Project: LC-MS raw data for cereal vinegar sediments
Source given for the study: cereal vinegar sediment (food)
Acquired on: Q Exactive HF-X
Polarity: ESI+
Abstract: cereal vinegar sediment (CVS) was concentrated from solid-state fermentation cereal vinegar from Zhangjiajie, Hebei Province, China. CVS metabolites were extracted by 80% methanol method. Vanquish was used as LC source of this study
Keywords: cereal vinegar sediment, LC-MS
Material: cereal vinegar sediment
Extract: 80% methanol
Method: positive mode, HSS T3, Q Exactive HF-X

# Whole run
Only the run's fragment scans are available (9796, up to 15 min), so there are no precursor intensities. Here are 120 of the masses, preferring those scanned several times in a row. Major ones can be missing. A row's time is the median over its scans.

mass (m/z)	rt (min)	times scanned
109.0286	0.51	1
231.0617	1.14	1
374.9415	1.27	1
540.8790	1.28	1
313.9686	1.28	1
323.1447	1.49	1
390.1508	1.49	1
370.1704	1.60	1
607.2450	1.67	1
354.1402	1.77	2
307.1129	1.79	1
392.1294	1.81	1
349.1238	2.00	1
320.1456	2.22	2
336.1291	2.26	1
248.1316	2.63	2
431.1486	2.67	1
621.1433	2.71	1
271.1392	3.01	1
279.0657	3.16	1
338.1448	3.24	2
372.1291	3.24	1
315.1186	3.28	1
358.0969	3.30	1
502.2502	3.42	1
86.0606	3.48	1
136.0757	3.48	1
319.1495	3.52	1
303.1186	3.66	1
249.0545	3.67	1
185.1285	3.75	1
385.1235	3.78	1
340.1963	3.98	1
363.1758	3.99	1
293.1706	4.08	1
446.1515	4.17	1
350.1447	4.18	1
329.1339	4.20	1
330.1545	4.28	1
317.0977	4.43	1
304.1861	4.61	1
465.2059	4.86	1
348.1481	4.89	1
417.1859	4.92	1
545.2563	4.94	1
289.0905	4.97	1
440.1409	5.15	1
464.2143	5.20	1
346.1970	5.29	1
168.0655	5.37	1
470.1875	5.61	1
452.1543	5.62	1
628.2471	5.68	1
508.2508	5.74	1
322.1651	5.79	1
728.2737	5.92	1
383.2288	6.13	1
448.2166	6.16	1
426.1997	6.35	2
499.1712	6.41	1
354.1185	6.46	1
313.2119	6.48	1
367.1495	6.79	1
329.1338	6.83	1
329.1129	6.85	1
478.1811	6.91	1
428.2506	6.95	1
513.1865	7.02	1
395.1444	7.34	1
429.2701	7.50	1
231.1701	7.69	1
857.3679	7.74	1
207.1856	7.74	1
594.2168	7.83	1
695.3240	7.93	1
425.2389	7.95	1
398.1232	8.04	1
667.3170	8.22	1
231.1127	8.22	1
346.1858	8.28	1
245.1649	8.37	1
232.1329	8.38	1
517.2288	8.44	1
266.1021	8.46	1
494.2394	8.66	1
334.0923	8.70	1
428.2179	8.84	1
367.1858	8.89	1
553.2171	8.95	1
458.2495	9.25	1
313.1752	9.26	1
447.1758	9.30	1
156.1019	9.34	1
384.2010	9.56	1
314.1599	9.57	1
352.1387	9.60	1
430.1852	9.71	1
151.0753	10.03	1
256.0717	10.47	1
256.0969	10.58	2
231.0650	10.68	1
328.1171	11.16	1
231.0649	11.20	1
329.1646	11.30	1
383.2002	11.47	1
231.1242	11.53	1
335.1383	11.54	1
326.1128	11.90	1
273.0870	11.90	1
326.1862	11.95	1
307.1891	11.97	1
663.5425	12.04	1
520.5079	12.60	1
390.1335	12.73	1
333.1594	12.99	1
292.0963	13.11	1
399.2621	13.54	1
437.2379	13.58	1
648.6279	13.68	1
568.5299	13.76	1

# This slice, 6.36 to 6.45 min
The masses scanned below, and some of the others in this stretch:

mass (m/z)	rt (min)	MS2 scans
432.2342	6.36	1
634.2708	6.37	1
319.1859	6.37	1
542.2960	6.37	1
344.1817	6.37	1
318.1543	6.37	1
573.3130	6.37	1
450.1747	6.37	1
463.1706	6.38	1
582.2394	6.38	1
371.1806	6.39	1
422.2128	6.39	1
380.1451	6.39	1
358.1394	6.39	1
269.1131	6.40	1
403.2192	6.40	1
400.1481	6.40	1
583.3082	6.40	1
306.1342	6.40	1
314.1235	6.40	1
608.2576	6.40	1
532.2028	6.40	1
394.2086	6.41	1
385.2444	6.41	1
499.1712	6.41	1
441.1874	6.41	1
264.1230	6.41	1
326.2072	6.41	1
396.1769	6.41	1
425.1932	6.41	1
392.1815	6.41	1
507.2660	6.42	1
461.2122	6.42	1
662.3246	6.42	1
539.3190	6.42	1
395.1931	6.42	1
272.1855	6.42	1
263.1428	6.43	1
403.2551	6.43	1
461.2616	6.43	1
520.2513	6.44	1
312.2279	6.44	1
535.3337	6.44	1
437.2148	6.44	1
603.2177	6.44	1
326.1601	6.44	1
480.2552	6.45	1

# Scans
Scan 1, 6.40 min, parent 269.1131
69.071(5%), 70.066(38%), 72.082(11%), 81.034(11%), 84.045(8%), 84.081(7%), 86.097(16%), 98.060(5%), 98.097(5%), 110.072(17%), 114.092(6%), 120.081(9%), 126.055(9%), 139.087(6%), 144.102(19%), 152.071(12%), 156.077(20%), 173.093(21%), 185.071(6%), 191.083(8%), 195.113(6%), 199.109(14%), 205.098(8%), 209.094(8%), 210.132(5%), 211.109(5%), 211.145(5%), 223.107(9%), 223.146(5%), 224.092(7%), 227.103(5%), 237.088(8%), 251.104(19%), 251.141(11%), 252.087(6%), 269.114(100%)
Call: Composition C12H17N2O5+; not identified further. Likely class: Carboxylic acids and derivatives.
Peak assignments: 69.071 C5H9+; 70.066 C4H8N+; 72.082 C4H10N+; 81.034 C5H5O+; 84.045 C4H6NO+; 84.081 C5H10N+; 86.097 C5H12N+; 98.060 C5H8NO+; 98.097 C6H12N+; 114.092 C6H12NO+; 120.081 C8H10N+; 126.055 C6H8NO2+; 139.087 C7H11N2O+; 144.102 C7H14NO2+; 152.071 C8H10NO2+; 173.093 C7H13N2O3+; 185.071 C11H9N2O+; 191.083 C10H11N2O2+; 195.113 C10H15N2O2+; 199.109 C9H15N2O3+; 205.098 C11H13N2O2+; 209.094 C10H13N2O3+; 211.109 C10H15N2O3+; 224.092 C11H14NO4+; 227.103 C10H15N2O4+; 237.088 C11H13N2O4+; 251.104 C12H15N2O4+; 252.087 C12H14NO5+; 269.114 C12H17N2O5+ (precursor)

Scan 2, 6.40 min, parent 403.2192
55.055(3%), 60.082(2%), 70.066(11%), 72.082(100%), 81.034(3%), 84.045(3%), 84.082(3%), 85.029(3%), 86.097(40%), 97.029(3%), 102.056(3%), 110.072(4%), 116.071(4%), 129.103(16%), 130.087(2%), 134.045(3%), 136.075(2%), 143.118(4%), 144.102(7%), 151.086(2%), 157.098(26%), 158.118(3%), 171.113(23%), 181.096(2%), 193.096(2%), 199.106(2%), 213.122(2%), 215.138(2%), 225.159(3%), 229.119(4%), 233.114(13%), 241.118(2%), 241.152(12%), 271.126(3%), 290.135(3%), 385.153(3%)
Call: C17H31N4O7+; most likely C17H30N4O7 as [M+H]+. No structure assigned.
Chance of each structure for C17H30N4O7 [M+H]+: CC(C)CC(NC(=O)CN)C(=O)NC(C(=O)NC(CC(=O)O)C(=O)O)C(C)C (in silico) 7%; CCC(C)C(NC(=O)CN)C(=O)NC(C(=O)NC(CC(=O)O)C(=O)O)C(C)C (in silico) 4%; not listed 89%
Peak assignments: 70.066 C4H8N+; 72.082 C4H10N+; 86.097 C5H12N+; 129.103 C6H13N2O+; 144.102 C7H14NO2+; 157.098 C7H13N2O2+; 171.113 C8H15N2O2+; 233.114 C9H17N2O5+; 241.152 C7H21N4O5+

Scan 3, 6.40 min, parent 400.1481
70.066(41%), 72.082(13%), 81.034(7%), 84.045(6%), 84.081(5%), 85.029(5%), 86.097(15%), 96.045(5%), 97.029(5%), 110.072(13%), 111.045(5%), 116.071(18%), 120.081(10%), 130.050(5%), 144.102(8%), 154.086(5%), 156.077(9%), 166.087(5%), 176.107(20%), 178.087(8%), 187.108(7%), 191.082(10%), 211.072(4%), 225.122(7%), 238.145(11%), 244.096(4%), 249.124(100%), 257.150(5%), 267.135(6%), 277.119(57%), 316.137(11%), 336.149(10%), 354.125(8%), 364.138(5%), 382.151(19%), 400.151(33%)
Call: Ion formula probably C18H23N3NaO6+. Another ion of the same compound would help confirm this.
Peak assignments: 70.066 C4H8N+; 72.082 C4H10N+; 81.034 C5H5O+; 84.045 C4H6NO+; 84.081 C5H10N+; 85.029 C4H5O2+; 86.097 C5H12N+; 96.045 C5H6NO+; 97.029 C5H5O2+; 110.072 C5H8N3+; 111.045 C6H7O2+; 116.071 C5H10NO2+; 120.081 C8H10N+; 130.050 C5H8NO3+; 144.102 C7H14NO2+; 154.086 C8H12NO2+; 156.077 C6H10N3O2+; 166.087 C9H12NO2+; 176.107 C11H14NO+; 178.087 C10H12NO2+; 187.108 C8H15N2O3+; 191.082 C10H11N2O2+; 211.072 C9H11N2O4+; 225.122 C9H18N2NaO3+; 238.145 C13H20NO3+; 244.096 C12H15NNaO3+; 249.124 C13H17N2O3+; 267.135 C13H19N2O4+; 277.119 C14H17N2O4+; 400.151 C18H23N3NaO6+ (precursor)

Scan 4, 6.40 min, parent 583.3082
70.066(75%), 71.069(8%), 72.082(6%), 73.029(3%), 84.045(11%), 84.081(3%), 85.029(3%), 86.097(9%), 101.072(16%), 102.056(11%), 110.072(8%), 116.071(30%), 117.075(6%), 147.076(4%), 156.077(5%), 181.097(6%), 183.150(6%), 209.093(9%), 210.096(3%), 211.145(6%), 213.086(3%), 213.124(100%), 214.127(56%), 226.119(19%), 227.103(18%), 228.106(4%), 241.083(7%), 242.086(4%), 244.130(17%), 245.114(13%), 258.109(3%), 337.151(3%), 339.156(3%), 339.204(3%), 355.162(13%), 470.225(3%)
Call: C26H43N6O9+; most likely C26H42N6O9 as [M+H]+. No structure assigned.
Peak assignments: 70.066 C4H8N+; 72.082 C4H10N+; 84.045 C4H6NO+; 86.097 C5H12N+; 101.072 C4H9N2O+; 102.056 C4H8NO2+; 110.072 C5H8N3+; 116.071 C5H10NO2+; 156.077 C6H10N3O2+; 181.097 C9H13N2O2+; 183.150 C10H19N2O+; 209.093 C10H13N2O3+; 211.145 C11H19N2O2+; 213.124 C10H17N2O3+; 226.119 C10H16N3O3+; 227.103 C10H15N2O4+; 241.083 C10H13N2O5+; 244.130 C10H18N3O4+; 245.114 C10H17N2O5+; 355.162 C15H23N4O6+

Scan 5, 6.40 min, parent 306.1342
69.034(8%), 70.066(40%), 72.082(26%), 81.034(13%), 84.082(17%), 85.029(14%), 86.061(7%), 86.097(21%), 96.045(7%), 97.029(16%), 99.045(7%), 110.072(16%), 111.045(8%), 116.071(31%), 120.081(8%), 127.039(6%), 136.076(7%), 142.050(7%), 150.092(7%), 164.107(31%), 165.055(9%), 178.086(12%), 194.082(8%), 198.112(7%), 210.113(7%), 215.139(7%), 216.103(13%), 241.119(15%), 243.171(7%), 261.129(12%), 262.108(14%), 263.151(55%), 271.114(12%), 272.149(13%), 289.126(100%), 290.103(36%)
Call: Ion formula probably C16H20NO5+. A better scan would help confirm this.
Peak assignments: 69.034 C4H5O+; 70.066 C4H8N+; 72.082 C4H10N+; 81.034 C5H5O+; 84.082 C5H10N+; 85.029 C4H5O2+; 86.061 C4H8NO+; 86.097 C5H12N+; 96.045 C5H6NO+; 97.029 C5H5O2+; 99.045 C5H7O2+; 111.045 C6H7O2+; 116.071 C5H10NO2+; 120.081 C8H10N+; 127.039 C6H7O3+; 136.076 C8H10NO+; 142.050 C6H8NO3+; 150.092 C9H12NO+; 164.107 C10H14NO+; 165.055 C9H9O3+; 178.086 C10H12NO2+; 194.082 C10H12NO3+; 210.113 C11H16NO3+; 216.103 C13H14NO2+; 262.108 C14H16NO4+; 290.103 C15H16NO5+

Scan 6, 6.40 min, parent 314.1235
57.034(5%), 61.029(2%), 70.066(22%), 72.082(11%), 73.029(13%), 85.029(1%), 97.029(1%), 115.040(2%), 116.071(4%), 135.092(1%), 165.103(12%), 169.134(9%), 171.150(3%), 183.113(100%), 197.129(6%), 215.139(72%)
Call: Ion formula probably C14H20NO7+. Another ion of the same compound would help confirm this. Some main peaks are unassigned, so the spectrum may be mixed.

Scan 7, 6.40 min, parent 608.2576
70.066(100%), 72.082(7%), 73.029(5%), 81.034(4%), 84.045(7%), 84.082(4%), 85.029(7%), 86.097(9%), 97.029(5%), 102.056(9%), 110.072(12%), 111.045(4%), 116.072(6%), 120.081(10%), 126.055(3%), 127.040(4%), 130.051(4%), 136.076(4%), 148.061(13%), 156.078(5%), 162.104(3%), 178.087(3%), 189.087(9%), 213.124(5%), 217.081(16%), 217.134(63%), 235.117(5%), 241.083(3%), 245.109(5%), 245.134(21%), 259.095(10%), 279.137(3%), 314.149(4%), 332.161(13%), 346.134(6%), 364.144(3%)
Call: C27H38N5O11+; most likely C27H37N5O11 as [M+H]+. No structure assigned. Likely class: Polypeptides.
Peak assignments: 70.066 C4H8N+; 72.082 C4H10N+; 73.029 C3H5O2+; 81.034 C5H5O+; 84.045 C4H6NO+; 84.082 C5H10N+; 85.029 C4H5O2+; 86.097 C5H12N+; 97.029 C5H5O2+; 102.056 C4H8NO2+; 110.072 C5H8N3+; 116.072 C5H10NO2+; 120.081 C8H10N+; 130.051 C5H8NO3+; 136.076 C8H10NO+; 148.061 C5H10NO4+; 156.078 C6H10N3O2+; 213.124 C10H17N2O3+; 217.081 C6H11N5O4+•; 217.134 C13H17N2O+; 245.134 C19H17+; 332.161 C17H22N3O4+

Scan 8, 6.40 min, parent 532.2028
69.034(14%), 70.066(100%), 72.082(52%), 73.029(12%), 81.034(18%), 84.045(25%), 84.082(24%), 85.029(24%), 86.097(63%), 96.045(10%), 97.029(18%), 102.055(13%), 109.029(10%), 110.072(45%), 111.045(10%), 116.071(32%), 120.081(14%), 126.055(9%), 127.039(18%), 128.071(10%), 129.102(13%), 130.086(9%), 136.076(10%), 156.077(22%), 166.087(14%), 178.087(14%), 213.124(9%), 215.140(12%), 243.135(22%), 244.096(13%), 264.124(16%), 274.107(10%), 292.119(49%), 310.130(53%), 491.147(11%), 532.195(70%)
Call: Fragments with one fitting formula: 156.077 C6H10N3O2+, 136.076 C8H10NO+, 129.102 C6H13N2O+, 128.071 C6H10NO2+, 127.039 C6H7O3+, 126.055 C6H8NO2+, 120.081 C8H10N+, 116.071 C5H10NO2+, 111.045 C6H7O2+, 110.072 C5H8N3+, 109.029 C6H5O2+, 102.055 C4H8NO2+, 97.029 C5H5O2+, 96.045 C5H6NO+, 86.097 C5H12N+, 85.029 C4H5O2+, 84.082 C5H10N+, 84.045 C4H6NO+, 81.034 C5H5O+, 73.029 C3H5O2+, 72.082 C4H10N+, 70.066 C4H8N+, 69.034 C4H5O+. No formula scored well. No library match.

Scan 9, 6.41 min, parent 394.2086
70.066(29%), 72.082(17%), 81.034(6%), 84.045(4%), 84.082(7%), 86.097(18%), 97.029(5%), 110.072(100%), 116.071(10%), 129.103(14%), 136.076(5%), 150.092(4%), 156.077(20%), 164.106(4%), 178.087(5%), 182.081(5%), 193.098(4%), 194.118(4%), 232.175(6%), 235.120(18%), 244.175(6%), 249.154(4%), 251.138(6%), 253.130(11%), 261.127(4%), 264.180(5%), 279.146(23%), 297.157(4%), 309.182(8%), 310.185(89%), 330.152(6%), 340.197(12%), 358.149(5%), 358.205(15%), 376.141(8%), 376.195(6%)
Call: C18H28N5O5+; most likely C18H27N5O5 as [M+H]+. No structure assigned. Likely class: Carboxylic acids and derivatives.
Peak assignments: 70.066 C4H8N+; 72.082 C4H10N+; 81.034 C5H5O+; 84.082 C5H10N+; 86.097 C5H12N+; 97.029 C5H5O2+; 110.072 C5H8N3+; 116.071 C5H10NO2+; 129.103 C6H13N2O+; 136.076 C8H10NO+; 150.092 C9H12NO+; 156.077 C6H10N3O2+; 178.087 C10H12NO2+; 182.081 C9H12NO3+; 193.098 C10H13N2O2+; 235.120 C11H15N4O2+; 253.130 C11H17N4O3+; 279.146 C13H19N4O3+; 297.157 C13H21N4O4+; 309.182 C16H25N2O4+

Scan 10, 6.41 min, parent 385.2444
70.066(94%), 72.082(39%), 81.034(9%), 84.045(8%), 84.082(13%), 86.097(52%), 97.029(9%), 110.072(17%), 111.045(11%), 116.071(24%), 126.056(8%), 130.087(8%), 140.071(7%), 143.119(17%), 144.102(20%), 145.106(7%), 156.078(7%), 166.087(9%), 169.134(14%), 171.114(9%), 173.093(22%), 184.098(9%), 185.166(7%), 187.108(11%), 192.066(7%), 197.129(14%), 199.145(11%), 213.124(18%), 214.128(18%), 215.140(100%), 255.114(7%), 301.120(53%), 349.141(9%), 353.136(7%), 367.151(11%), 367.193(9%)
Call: Ion formula probably C18H33N4O5+. Another ion of the same compound would help confirm this.
Peak assignments: 70.066 C4H8N+; 72.082 C4H10N+; 81.034 C5H5O+; 84.045 C4H6NO+; 84.082 C5H10N+; 86.097 C5H12N+; 97.029 C5H5O2+; 110.072 C5H8N3+; 111.045 C6H7O2+; 116.071 C5H10NO2+; 126.056 C6H8NO2+; 130.087 C6H12NO2+; 140.071 C7H10NO2+; 143.119 C7H15N2O+; 144.102 C7H14NO2+; 156.078 C6H10N3O2+; 166.087 C9H12NO2+; 169.134 C9H17N2O+; 171.114 C8H15N2O2+; 173.093 C7H13N2O3+; 184.098 C9H14NO3+; 185.166 C10H21N2O+; 187.108 C8H15N2O3+; 192.066 C10H10NO3+; 197.129 C10H17N2O2+; 199.145 C10H19N2O2+; 213.124 C10H17N2O3+; 215.140 C10H19N2O3+

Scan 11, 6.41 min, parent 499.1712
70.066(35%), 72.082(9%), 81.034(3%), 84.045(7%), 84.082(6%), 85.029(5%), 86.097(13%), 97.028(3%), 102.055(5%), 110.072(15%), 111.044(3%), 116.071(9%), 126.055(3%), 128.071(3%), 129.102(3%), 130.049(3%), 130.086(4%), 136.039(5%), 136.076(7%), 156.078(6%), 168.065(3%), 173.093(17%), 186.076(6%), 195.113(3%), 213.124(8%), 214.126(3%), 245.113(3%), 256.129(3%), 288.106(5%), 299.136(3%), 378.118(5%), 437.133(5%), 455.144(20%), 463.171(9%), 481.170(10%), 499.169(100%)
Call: Fragments with one fitting formula: 173.093 C7H13N2O3+, 156.078 C6H10N3O2+, 136.076 C8H10NO+, 116.071 C5H10NO2+, 110.072 C5H8N3+, 86.097 C5H12N+, 85.029 C4H5O2+, 84.082 C5H10N+, 84.045 C4H6NO+, 81.034 C5H5O+, 72.082 C4H10N+, 70.066 C4H8N+. No formula scored well. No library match.

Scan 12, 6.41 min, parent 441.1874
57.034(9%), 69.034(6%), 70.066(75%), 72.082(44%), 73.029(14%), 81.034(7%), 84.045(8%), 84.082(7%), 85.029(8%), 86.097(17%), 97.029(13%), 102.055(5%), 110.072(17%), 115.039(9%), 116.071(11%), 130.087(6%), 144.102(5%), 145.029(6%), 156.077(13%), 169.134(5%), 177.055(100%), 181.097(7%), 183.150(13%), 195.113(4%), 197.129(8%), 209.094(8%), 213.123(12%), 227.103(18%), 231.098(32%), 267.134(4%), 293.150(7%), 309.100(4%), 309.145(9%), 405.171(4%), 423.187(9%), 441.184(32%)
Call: Fragments with one fitting formula: 156.077 C6H10N3O2+, 144.102 C7H14NO2+, 130.087 C6H12NO2+, 116.071 C5H10NO2+, 115.039 C5H7O3+, 110.072 C5H8N3+, 102.055 C4H8NO2+, 97.029 C5H5O2+, 86.097 C5H12N+, 85.029 C4H5O2+, 84.082 C5H10N+, 84.045 C4H6NO+, 81.034 C5H5O+, 73.029 C3H5O2+, 72.082 C4H10N+, 70.066 C4H8N+, 69.034 C4H5O+, 57.034 C3H5O+. Tentative formulas, best first: C21H25N6O5+, score 0.14. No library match.

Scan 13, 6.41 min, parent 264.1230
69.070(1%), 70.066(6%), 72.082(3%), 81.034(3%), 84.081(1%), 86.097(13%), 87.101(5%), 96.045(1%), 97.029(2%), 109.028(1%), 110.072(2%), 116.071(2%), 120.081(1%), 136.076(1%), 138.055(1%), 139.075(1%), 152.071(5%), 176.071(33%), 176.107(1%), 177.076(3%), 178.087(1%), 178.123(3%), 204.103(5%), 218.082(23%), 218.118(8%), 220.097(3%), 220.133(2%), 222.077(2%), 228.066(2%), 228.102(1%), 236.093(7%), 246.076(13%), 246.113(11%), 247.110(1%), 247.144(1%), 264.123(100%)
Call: Composition C14H18NO4+; not identified further.
Peak assignments: 70.066 C4H8N+; 72.082 C4H10N+; 81.034 C5H5O+; 84.081 C5H10N+; 86.097 C5H12N+; 96.045 C5H6NO+; 97.029 C5H5O2+; 116.071 C5H10NO2+; 120.081 C8H10N+; 136.076 C8H10NO+; 152.071 C8H10NO2+; 176.071 C10H10NO2+; 176.107 C11H14NO+; 178.123 C11H16NO+; 204.103 C12H14NO2+; 218.082 C12H12NO3+; 218.118 C13H16NO2+; 220.097 C12H14NO3+; 220.133 C13H18NO2+; 222.077 C11H12NO4+; 236.093 C12H14NO4+; 264.123 C14H18NO4+ (precursor)

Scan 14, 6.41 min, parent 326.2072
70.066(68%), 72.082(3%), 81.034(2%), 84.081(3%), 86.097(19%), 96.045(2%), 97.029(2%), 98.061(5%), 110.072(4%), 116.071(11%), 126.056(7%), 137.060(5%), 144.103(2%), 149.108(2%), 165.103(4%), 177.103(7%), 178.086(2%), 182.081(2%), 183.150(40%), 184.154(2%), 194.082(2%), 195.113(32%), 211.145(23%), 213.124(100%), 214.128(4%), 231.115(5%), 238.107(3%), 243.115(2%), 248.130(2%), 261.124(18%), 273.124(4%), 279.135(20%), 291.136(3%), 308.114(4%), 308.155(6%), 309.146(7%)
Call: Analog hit: diprotin A | CCC(C)C(N)C(=O)N1CCCC1C(=O)NC(C(=O)O)C(C)CC | [M+H]+ | delta -16.0313 | -CH4. (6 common, 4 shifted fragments) Ion C16H28N3O4+, neutral C16H27N3O4. The scaffold is a hypothesis.
Peak assignments: 70.066 C4H8N+; 72.082 C4H10N+; 84.081 C5H10N+; 86.097 C5H12N+; 98.061 C5H8NO+; 116.071 C5H10NO2+; 126.056 C6H8NO2+; 183.150 C10H19N2O+; 195.113 C10H15N2O2+; 211.145 C11H19N2O2+; 213.124 C10H17N2O3+

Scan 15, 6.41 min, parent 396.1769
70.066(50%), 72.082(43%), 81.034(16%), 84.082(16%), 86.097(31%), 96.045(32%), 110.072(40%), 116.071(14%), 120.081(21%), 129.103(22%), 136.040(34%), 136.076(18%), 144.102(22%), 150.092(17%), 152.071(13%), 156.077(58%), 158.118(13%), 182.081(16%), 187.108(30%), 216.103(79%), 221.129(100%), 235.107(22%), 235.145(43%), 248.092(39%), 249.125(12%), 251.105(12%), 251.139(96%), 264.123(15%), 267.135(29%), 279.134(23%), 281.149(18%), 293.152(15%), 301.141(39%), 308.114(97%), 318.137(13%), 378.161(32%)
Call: Neutral losses: C5H7NO3 to 267.135. Fragments with one fitting formula: 156.077 C6H10N3O2+, 152.071 C8H10NO2+, 150.092 C9H12NO+, 129.103 C6H13N2O+, 120.081 C8H10N+, 116.071 C5H10NO2+, 110.072 C5H8N3+, 96.045 C5H6NO+, 86.097 C5H12N+, 84.082 C5H10N+, 81.034 C5H5O+, 72.082 C4H10N+, 70.066 C4H8N+. Tentative formulas, best first: C18H26N3O7+, score 0.11. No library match.

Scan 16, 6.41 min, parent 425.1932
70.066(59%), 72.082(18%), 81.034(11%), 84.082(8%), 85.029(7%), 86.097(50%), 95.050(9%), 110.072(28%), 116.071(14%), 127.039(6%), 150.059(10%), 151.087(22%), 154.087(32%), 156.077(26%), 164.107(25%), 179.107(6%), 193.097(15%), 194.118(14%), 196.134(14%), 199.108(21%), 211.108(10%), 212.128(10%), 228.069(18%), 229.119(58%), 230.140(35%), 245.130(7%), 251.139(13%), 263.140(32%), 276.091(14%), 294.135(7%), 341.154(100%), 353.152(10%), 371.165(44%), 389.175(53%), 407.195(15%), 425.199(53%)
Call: Neutral losses: 2 H2O to 389.175. Fragments with one fitting formula: 164.107 C10H14NO+, 156.077 C6H10N3O2+, 154.087 C8H12NO2+, 151.087 C8H11N2O+, 127.039 C6H7O3+, 116.071 C5H10NO2+, 110.072 C5H8N3+, 95.050 C6H7O+, 86.097 C5H12N+, 85.029 C4H5O2+, 84.082 C5H10N+, 81.034 C5H5O+, 72.082 C4H10N+, 70.066 C4H8N+. Tentative formulas, best first: C21H25N6O4+, score 0.12. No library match.

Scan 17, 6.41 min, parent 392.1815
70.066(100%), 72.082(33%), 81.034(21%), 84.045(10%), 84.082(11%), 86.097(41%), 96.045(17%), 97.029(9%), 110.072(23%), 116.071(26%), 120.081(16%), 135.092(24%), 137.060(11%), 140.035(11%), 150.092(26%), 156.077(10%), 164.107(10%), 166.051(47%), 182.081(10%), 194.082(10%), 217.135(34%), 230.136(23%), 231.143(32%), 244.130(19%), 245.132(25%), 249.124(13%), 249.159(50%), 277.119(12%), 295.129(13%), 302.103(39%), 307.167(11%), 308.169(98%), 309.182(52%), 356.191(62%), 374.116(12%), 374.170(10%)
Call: Fragments with one fitting formula: 150.092 C9H12NO+, 140.035 C6H6NO3+, 135.092 C8H11N2+, 120.081 C8H10N+, 116.071 C5H10NO2+, 110.072 C5H8N3+, 97.029 C5H5O2+, 96.045 C5H6NO+, 86.097 C5H12N+, 84.082 C5H10N+, 84.045 C4H6NO+, 81.034 C5H5O+, 72.082 C4H10N+, 70.066 C4H8N+. No formula scored well. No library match.

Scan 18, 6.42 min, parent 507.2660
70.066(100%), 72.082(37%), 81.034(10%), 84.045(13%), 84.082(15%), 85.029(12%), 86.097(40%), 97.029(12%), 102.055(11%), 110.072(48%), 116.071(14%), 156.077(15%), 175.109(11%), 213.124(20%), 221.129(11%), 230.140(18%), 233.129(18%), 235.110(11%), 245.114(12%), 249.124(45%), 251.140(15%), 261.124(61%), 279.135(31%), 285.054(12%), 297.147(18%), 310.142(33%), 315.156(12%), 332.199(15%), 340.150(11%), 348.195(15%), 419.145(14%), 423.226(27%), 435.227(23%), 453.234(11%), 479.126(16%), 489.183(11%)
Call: Fragments with one fitting formula: 156.077 C6H10N3O2+, 116.071 C5H10NO2+, 110.072 C5H8N3+, 102.055 C4H8NO2+, 97.029 C5H5O2+, 86.097 C5H12N+, 85.029 C4H5O2+, 84.082 C5H10N+, 84.045 C4H6NO+, 81.034 C5H5O+, 72.082 C4H10N+, 70.066 C4H8N+. Tentative formulas, best first: C21H39N4O10+, score 0.10. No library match.

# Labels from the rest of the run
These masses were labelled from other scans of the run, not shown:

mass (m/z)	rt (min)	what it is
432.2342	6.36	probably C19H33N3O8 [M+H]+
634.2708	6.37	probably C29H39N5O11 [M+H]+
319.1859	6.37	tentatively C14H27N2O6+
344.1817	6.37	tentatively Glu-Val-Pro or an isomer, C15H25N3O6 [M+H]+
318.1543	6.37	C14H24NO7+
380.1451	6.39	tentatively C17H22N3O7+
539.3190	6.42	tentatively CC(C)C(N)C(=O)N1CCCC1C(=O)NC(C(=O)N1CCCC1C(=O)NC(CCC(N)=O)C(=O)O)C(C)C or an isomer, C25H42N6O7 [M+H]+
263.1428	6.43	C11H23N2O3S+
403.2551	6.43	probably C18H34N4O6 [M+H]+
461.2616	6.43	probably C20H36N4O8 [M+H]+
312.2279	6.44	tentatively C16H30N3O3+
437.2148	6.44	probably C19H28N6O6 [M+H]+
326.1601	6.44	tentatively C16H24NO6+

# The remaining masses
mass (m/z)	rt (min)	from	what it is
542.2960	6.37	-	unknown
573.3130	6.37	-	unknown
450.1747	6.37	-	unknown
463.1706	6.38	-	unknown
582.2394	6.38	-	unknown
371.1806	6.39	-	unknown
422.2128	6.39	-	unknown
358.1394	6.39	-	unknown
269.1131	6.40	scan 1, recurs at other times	C12H17N2O5+ (perhaps background, or a peak's tail)
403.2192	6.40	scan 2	probably C17H30N4O7 [M+H]+
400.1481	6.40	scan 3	tentatively C18H23N3NaO6+
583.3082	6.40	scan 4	probably C26H42N6O9 [M+H]+
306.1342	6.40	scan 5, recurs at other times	tentatively C16H20NO5+ (perhaps background, or a peak's tail)
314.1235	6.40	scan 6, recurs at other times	tentatively C14H20NO7+ (the spectrum may be mixed) (perhaps background, or a peak's tail)
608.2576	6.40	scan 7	probably C27H37N5O11 [M+H]+
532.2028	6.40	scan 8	unknown
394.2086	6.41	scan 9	probably C18H27N5O5 [M+H]+
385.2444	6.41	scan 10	tentatively C18H33N4O5+
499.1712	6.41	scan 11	unknown
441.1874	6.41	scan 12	unknown
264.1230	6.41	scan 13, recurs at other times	C14H18NO4+ (perhaps background, or a peak's tail)
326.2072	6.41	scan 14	probably C16H27N3O4 [M+H]+
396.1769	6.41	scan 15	unknown
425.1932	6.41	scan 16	unknown
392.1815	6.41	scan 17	unknown
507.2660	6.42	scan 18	unknown
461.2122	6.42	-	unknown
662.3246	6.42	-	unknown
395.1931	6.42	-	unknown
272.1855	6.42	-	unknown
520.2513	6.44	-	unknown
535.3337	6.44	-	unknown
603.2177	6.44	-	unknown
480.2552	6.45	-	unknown